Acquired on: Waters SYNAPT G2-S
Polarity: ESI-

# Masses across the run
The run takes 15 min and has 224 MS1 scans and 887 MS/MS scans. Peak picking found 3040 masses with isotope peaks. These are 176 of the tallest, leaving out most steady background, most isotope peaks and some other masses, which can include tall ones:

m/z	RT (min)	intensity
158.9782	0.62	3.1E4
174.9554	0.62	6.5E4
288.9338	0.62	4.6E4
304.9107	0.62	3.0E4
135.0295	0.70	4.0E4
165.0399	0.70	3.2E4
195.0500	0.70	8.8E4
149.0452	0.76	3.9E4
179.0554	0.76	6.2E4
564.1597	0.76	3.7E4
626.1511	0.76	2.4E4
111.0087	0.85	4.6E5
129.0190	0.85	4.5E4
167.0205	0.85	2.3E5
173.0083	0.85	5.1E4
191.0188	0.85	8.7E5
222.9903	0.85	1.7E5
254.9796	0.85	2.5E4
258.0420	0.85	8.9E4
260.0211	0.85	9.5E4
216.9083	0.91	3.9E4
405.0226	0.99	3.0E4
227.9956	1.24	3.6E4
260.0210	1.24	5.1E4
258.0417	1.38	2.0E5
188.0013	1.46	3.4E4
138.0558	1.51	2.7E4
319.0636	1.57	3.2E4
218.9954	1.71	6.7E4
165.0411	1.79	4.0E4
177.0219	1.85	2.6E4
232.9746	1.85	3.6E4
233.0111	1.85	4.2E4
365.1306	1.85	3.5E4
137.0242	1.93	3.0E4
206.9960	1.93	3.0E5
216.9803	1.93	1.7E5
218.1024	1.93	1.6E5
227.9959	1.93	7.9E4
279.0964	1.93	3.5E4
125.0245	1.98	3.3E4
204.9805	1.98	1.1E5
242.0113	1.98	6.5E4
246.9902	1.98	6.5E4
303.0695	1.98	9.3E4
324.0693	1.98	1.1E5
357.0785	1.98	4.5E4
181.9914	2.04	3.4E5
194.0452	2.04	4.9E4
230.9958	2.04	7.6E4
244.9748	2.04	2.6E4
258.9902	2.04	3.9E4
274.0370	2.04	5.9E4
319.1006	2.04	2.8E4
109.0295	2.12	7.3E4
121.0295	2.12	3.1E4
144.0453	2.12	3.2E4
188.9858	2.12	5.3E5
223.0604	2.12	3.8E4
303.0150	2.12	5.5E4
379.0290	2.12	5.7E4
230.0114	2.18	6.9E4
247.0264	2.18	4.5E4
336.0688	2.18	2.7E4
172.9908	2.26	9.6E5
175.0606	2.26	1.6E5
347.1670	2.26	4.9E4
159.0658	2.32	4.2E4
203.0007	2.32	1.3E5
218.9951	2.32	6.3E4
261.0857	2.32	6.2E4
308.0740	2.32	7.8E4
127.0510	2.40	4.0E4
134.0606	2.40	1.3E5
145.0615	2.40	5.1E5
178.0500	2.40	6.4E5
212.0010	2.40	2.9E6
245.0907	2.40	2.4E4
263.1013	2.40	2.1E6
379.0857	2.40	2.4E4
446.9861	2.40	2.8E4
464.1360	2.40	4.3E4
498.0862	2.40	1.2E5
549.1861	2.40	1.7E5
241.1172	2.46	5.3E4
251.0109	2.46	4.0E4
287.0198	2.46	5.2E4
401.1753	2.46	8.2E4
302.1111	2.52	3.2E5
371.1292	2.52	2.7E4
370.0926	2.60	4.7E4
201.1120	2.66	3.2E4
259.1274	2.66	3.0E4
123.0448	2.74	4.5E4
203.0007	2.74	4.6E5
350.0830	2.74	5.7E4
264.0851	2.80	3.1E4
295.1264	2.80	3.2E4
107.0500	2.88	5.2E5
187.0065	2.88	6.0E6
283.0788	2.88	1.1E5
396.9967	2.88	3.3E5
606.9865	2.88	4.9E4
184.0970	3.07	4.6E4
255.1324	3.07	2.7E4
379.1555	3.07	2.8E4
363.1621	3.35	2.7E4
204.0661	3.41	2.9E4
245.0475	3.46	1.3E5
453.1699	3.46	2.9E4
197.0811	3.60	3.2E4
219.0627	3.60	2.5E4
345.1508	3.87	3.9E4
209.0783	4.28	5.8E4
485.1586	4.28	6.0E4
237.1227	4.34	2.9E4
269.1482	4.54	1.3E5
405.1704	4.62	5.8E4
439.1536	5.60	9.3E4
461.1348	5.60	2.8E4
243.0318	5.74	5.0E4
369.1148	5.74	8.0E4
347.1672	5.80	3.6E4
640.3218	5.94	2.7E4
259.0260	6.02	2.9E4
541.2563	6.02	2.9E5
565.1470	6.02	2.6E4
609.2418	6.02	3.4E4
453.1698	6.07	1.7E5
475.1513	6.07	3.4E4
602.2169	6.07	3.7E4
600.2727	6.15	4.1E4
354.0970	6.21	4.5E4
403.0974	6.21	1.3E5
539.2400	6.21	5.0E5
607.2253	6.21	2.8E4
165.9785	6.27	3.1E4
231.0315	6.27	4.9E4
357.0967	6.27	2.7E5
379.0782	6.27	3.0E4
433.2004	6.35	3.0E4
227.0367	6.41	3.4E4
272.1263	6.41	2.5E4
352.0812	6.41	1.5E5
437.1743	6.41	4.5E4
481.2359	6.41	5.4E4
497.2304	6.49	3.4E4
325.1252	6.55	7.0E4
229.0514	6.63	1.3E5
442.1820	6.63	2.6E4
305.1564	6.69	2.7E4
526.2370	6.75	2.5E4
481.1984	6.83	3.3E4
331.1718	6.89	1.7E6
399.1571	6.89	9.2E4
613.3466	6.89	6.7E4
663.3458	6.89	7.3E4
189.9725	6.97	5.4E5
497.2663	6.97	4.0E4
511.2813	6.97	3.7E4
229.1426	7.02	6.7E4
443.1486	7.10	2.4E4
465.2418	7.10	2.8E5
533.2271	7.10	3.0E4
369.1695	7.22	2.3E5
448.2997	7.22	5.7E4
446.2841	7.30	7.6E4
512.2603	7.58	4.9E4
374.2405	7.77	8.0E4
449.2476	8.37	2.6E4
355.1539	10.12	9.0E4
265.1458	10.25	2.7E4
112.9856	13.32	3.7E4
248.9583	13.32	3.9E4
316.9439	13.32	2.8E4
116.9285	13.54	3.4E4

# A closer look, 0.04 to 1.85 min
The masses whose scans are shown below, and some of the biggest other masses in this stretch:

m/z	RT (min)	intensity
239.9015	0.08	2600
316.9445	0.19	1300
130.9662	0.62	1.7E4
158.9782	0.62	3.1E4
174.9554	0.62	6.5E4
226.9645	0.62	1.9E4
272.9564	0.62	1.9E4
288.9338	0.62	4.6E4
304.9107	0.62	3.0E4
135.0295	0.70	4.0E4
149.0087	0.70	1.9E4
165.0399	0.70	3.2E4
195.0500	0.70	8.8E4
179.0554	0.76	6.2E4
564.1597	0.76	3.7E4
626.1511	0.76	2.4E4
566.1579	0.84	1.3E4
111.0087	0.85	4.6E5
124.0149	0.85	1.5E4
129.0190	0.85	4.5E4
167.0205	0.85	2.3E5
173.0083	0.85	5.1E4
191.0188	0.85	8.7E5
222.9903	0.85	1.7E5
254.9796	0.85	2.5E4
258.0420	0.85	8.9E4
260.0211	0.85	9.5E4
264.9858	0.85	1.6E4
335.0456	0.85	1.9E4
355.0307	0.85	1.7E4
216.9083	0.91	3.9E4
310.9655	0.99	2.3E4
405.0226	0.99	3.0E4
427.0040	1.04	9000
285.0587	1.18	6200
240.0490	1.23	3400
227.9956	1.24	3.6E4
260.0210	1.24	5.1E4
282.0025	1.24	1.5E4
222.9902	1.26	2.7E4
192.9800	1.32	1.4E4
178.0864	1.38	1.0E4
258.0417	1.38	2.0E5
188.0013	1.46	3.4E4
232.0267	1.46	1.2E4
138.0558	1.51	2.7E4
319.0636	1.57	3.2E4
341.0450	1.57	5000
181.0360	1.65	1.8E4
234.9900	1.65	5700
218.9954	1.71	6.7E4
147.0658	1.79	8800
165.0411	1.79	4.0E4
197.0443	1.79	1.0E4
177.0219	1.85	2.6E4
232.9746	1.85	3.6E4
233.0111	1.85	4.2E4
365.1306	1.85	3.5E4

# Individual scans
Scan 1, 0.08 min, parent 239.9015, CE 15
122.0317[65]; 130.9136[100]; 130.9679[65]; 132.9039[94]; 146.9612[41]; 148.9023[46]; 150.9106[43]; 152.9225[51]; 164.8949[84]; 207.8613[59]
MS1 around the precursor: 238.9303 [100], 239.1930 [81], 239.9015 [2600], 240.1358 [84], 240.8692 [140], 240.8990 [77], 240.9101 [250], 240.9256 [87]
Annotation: Reads as inorganic or metal-containing ion. A better scan would help confirm this.

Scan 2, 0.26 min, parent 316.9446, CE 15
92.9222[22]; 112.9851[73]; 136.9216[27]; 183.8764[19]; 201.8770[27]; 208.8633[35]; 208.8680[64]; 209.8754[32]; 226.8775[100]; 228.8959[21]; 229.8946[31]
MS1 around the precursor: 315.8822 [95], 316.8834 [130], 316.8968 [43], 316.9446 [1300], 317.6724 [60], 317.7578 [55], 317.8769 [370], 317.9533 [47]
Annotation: Reads as inorganic or metal-containing ion. A better scan would help confirm this.

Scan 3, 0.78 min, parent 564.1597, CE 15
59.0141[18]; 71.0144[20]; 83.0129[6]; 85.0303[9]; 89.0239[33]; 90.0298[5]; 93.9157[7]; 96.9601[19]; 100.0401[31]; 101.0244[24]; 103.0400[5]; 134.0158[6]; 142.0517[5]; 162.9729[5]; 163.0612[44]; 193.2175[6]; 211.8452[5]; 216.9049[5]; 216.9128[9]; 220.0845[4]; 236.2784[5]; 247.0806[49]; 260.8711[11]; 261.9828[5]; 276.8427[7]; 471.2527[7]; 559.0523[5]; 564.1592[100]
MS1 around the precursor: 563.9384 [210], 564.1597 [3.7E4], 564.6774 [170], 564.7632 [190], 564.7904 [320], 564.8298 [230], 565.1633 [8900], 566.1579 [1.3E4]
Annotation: Not annotated.

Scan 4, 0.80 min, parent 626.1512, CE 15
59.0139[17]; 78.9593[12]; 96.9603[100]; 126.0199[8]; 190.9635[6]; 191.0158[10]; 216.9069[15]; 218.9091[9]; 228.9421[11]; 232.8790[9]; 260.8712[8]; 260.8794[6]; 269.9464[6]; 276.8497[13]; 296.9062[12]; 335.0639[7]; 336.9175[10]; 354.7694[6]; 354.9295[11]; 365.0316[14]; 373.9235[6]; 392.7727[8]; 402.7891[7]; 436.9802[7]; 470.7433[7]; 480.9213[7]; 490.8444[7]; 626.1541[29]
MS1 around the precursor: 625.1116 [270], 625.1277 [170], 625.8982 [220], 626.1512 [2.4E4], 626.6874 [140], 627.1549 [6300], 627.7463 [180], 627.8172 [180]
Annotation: Unassigned.

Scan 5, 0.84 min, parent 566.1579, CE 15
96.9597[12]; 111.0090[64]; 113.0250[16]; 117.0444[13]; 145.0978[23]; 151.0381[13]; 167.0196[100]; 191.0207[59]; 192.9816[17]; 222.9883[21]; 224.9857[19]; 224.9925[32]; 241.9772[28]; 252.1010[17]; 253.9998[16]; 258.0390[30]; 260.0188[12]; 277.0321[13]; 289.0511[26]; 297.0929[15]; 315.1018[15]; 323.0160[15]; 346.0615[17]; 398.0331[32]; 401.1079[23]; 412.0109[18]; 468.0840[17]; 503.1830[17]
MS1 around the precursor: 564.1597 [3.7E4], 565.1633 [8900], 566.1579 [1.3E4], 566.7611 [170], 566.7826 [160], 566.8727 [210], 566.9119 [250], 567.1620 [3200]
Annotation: Unknown.

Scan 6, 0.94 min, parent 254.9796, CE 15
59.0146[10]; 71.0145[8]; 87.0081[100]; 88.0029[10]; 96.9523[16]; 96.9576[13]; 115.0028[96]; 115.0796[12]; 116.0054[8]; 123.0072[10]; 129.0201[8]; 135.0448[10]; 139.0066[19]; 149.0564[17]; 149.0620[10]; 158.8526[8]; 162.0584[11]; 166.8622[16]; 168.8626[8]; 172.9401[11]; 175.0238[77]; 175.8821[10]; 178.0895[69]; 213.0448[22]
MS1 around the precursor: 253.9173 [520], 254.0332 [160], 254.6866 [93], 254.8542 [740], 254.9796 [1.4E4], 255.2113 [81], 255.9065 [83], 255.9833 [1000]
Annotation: Likely formula C6H8O9S ([M-H]-, ion C6H7O9S-). A better scan would help confirm this.
Chance of each structure for C6H8O9S [M-H]-:
  ascorbic acid 2-sulfate, O=C1OC(C(O)CO)C(O)=C1OS(=O)(=O)O: 0.21
  other: 0.79
Assigned peaks:
  59.0146: C2H3O2-
  71.0145: C3H3O2-
  87.0081: C3H3O3-
  115.0028: C4H3O4-
  129.0201: C5H5O4-
  139.0066: C3H7O4S-
  175.0238: C6H7O6- (SO3 lost)

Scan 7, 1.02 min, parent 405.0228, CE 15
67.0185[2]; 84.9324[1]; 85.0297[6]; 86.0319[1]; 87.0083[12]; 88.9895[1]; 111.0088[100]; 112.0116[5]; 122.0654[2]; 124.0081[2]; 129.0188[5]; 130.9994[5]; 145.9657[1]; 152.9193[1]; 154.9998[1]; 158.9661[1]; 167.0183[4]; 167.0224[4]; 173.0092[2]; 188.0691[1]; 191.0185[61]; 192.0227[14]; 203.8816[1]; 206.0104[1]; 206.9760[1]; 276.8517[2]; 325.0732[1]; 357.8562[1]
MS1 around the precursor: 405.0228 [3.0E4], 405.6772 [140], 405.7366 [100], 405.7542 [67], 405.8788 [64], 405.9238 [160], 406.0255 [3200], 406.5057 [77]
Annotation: Unknown.

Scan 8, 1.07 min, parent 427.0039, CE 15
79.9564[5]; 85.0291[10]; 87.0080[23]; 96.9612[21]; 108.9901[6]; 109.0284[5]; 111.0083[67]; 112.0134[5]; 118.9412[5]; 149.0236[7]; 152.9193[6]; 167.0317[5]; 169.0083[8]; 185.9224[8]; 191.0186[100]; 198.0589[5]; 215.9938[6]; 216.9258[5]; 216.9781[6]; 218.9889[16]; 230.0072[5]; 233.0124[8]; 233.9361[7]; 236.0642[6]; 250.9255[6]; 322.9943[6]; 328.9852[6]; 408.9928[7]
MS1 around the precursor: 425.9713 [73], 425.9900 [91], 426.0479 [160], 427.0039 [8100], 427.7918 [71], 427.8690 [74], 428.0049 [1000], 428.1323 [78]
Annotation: Formula candidates: C13H16ClN2O8S2-, score 0.16.

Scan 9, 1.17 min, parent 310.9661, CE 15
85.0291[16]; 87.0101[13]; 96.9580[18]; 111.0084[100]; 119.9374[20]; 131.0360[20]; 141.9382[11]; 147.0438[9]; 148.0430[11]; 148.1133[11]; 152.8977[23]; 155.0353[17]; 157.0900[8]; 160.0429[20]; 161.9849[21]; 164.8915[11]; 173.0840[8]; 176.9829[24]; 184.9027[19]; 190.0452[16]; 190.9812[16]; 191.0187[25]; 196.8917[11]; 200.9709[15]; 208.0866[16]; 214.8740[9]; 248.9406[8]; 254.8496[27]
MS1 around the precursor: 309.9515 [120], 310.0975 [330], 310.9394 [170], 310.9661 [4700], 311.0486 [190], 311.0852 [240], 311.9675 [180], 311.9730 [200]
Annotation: No confident match or formula.

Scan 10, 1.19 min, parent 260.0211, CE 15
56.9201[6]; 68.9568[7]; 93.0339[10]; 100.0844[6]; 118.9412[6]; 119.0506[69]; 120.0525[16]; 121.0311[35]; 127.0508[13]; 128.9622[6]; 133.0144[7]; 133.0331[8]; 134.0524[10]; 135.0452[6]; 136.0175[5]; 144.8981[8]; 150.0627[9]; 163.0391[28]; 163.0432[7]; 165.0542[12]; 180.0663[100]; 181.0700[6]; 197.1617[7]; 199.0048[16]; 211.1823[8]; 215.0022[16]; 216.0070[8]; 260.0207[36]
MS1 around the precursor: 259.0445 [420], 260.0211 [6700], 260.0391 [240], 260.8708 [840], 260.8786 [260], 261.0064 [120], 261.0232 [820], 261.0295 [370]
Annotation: Ion formula C9H10NO6S-; adduct and structure open. A better scan would help confirm this.
Assigned peaks:
  93.0339: C6H5O-
  119.0506: C8H7O-
  133.0144: C4H5O5-
  135.0452: C8H7O2-
  163.0391: C9H7O3- (H3NO3S lost)
  180.0663: C9H10NO3- (SO3 lost)
  215.0022: C8H7O5S- (CH3NO lost)
  260.0207: C9H10NO6S- precursor

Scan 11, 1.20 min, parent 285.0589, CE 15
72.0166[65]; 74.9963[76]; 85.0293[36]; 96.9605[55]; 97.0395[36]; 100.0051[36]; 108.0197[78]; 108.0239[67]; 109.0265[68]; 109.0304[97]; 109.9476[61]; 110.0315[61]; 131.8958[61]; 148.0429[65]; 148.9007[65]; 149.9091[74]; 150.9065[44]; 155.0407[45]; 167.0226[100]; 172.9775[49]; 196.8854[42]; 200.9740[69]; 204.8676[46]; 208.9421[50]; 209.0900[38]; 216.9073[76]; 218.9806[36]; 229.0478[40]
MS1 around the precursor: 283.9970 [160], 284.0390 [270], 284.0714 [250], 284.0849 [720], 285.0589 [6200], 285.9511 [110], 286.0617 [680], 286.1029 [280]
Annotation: Tentative composition C12H13O8-. A better scan would help confirm this. Much of the strong signal is not assigned to this ion.

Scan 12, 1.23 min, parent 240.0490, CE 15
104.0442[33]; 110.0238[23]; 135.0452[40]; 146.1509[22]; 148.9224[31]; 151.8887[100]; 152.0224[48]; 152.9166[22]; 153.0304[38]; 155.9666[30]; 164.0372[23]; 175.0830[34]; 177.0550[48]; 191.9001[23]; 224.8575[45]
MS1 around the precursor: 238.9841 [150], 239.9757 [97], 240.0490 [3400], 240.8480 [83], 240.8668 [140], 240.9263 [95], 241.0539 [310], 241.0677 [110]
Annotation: Ion formula C10H10NO6-; adduct and structure open. A better scan would help confirm this. Much of the strong signal is not assigned to this ion.

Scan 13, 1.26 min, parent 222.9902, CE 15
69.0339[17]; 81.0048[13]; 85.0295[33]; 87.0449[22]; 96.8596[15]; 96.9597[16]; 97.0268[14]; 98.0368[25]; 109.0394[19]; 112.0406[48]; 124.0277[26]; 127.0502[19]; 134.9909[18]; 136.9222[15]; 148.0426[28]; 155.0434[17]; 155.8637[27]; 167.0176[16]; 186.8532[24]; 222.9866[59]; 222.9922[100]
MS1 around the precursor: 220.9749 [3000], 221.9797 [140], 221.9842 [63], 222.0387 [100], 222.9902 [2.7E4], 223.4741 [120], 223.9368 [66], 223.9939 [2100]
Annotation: Tentative composition C6H7O7S-. A better scan would help confirm this. Much of the strong signal is not assigned to this ion.

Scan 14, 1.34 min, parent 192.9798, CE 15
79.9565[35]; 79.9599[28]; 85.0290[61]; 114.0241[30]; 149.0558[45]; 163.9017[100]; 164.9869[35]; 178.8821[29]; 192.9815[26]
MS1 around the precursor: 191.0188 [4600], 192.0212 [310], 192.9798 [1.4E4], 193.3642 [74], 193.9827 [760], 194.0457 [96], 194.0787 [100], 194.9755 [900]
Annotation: Ion formula C5H5O6S-; adduct and structure open. A better scan would help confirm this. Much of the strong signal is not assigned to this ion.

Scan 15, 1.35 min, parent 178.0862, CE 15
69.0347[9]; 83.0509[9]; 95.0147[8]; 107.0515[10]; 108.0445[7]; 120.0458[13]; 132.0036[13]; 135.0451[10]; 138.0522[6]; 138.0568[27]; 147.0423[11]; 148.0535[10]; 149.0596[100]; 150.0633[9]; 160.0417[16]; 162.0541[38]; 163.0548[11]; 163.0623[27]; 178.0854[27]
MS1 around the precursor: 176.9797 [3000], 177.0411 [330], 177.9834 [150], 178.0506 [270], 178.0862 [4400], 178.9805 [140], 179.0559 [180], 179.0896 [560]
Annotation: [M-H]- of C10H13NO2; a weak lead is Salsolinol, CC1NCCc2cc(O)c(O)cc21 or something close to it.
Chance of each structure for C10H13NO2 [M-H]-:
  Salsolinol, CC1NCCc2cc(O)c(O)cc21: 0.44
  other: 0.56
Assigned peaks:
  69.0347: C4H5O-
  83.0509: C5H7O- (C5H5NO lost)
  95.0147: C5H3O2- (C5H9N lost)
  107.0515: C7H7O- (C3H5NO lost)
  108.0445: C6H6NO- (C4H6O lost)
  120.0458: C7H6NO- (C3H6O lost)
  135.0451: C8H7O2- (C2H5N lost)
  138.0568: C7H8NO2- (C3H4 lost)
  149.0596: C9H9O2- (CH3N lost)

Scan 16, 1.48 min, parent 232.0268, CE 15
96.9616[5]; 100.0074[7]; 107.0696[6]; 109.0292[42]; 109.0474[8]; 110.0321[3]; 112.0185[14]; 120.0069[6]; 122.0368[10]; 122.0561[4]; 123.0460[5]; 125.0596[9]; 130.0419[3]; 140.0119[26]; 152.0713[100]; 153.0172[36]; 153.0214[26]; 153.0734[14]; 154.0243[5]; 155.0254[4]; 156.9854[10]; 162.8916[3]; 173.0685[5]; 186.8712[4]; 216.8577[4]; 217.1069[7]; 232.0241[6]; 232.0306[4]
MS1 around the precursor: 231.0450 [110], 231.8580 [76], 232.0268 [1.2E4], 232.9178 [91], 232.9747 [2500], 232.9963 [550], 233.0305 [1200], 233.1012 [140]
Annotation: Tentative composition C8H10NO5S-. A better scan would help confirm this.
Chance of each structure for C8H11NO5S [M-H]-:
  dopamine 4-O-sulfate, NCCc1ccc(OS(=O)(=O)O)c(O)c1: 0.09
  [3-(2-amino-1-hydroxyethyl)phenyl] hydrogen sulfate, NCC(O)c1cccc(OS(=O)(=O)O)c1: 0.06
  dopamine 3-O-sulfate, NCCc1ccc(O)c(OS(=O)(=O)O)c1: 0.05
  other: 0.80
Assigned peaks:
  96.9616: HO4S-
  109.0292: C6H5O2-
  123.0460: C7H7O2-
  125.0596: C7H9O2-
  152.0713: C8H10NO2- (SO3 lost)
  232.0306: C8H10NO5S- precursor

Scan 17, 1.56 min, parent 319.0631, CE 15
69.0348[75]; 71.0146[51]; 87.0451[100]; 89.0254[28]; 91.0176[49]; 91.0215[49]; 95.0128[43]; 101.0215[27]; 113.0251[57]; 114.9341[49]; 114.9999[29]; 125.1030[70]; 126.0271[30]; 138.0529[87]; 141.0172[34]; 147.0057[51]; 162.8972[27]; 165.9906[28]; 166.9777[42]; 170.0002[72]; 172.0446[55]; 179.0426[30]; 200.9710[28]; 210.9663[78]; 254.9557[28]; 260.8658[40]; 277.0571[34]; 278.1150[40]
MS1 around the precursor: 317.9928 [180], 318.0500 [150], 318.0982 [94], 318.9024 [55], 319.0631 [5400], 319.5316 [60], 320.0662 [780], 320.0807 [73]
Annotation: Unknown.

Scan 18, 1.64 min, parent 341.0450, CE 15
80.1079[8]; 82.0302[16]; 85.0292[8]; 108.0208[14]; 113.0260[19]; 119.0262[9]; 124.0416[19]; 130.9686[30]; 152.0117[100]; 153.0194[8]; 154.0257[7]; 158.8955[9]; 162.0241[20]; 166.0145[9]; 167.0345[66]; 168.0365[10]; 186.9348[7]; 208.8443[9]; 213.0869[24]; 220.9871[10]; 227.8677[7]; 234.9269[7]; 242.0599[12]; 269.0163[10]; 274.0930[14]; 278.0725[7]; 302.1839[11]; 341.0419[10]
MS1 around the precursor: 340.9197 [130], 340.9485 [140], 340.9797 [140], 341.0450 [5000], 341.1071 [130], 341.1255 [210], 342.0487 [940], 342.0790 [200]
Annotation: Tentative composition C13H13N2O7S-. Another ion of the same compound would help confirm this.
Assigned peaks:
  82.0302: C4H4NO-
  85.0292: C4H5O2-
  124.0416: C6H6NO2-
  153.0194: C7H5O4-
  162.0241: C5H8NO3S-
  166.0145: C7H4NO4-
  167.0345: C8H7O4-
  220.9871: C5H5N2O6S-
  341.0419: C13H13N2O7S- precursor

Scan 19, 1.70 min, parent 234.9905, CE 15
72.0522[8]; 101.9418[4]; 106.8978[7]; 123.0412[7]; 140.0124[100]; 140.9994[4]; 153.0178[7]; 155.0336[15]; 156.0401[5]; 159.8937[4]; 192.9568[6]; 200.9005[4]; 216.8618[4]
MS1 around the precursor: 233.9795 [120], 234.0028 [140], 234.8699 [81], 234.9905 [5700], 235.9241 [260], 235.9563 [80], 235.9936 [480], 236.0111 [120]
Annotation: Likely formula C7H8O7S ([M-H]-, ion C7H7O7S-). A better scan would help confirm this.

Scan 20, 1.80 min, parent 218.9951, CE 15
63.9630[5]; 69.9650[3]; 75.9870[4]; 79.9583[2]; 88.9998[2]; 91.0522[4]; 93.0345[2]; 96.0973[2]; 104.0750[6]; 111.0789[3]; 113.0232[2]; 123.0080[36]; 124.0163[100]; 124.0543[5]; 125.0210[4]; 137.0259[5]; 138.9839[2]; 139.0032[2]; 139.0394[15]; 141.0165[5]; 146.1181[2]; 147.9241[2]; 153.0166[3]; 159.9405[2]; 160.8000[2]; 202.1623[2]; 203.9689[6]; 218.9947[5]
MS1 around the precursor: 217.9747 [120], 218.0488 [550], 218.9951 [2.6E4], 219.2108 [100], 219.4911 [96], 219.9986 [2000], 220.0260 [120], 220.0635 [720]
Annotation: Likely formula C7H8O6S ([M-H]-, ion C7H7O6S-). Likely class: Organic sulfuric acids and derivatives. A better scan would help confirm this.
Assigned peaks:
  137.0259: C7H5O3- (H2O3S lost)
  139.0394: C7H7O3- (SO3 lost)
  218.9947: C7H7O6S- precursor

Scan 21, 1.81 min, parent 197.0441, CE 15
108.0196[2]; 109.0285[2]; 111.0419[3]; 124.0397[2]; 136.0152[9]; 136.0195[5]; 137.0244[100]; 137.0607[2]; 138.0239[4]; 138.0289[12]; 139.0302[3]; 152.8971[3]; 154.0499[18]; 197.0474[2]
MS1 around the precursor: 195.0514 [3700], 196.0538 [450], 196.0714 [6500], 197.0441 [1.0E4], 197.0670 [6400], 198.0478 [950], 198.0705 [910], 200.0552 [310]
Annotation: Ion formula C9H9O5-; adduct and structure open. A better scan would help confirm this.
Assigned peaks:
  137.0244: C7H5O3- (C2H4O2 lost)
  197.0474: C9H9O5- precursor

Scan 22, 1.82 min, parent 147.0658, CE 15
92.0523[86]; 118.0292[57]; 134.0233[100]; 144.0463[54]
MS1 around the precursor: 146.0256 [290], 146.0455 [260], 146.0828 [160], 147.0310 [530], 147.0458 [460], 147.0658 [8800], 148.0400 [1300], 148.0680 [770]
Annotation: Tentative composition C6H11O4-. Much of the strong signal is not assigned to this ion.

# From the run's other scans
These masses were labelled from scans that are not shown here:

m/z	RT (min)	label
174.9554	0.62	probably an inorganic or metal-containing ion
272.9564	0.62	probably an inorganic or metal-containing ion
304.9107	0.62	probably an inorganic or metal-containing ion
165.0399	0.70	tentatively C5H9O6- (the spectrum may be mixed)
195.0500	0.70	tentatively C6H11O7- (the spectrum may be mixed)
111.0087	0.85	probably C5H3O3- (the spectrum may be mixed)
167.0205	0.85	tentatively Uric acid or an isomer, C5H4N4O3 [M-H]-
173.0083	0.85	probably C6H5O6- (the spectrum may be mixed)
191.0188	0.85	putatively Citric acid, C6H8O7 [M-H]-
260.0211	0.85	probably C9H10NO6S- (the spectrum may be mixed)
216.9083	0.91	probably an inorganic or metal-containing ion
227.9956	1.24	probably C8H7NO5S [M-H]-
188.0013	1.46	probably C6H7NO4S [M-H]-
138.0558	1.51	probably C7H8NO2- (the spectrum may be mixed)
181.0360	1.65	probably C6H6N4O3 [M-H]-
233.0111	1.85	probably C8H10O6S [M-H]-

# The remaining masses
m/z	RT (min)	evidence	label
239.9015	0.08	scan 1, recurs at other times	probably an inorganic or metal-containing ion (perhaps background, or a peak's tail)
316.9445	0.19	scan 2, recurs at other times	probably an inorganic or metal-containing ion (perhaps background, or a peak's tail)
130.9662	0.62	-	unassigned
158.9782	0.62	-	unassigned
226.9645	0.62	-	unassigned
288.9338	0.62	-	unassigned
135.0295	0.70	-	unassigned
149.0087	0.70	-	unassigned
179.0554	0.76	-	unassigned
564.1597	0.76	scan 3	unassigned
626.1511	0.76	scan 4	unassigned
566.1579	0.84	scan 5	unassigned
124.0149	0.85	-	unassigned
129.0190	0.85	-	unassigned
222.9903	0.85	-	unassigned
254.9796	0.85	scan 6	probably C6H8O9S [M-H]-
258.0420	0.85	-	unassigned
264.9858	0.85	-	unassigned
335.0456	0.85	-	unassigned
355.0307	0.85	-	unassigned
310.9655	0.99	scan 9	unassigned
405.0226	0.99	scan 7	unassigned
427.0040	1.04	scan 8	unassigned
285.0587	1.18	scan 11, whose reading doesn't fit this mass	unassigned
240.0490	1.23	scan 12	probably C10H10NO6- (the spectrum may be mixed)
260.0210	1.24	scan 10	probably C9H10NO6S-
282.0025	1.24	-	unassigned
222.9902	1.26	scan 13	tentatively C6H7O7S- (the spectrum may be mixed)
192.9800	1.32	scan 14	probably C5H5O6S- (the spectrum may be mixed)
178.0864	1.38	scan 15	tentatively Salsolinol or an isomer, C10H13NO2 [M-H]-
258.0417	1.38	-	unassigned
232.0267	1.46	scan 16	tentatively C8H10NO5S-
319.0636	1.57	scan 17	unassigned
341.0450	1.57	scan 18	tentatively C13H13N2O7S-
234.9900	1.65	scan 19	probably C7H8O7S [M-H]-
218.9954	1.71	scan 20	probably C7H8O6S [M-H]-
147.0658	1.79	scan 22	tentatively C6H11O4- (the spectrum may be mixed)
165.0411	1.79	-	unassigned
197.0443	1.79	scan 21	probably C9H9O5-
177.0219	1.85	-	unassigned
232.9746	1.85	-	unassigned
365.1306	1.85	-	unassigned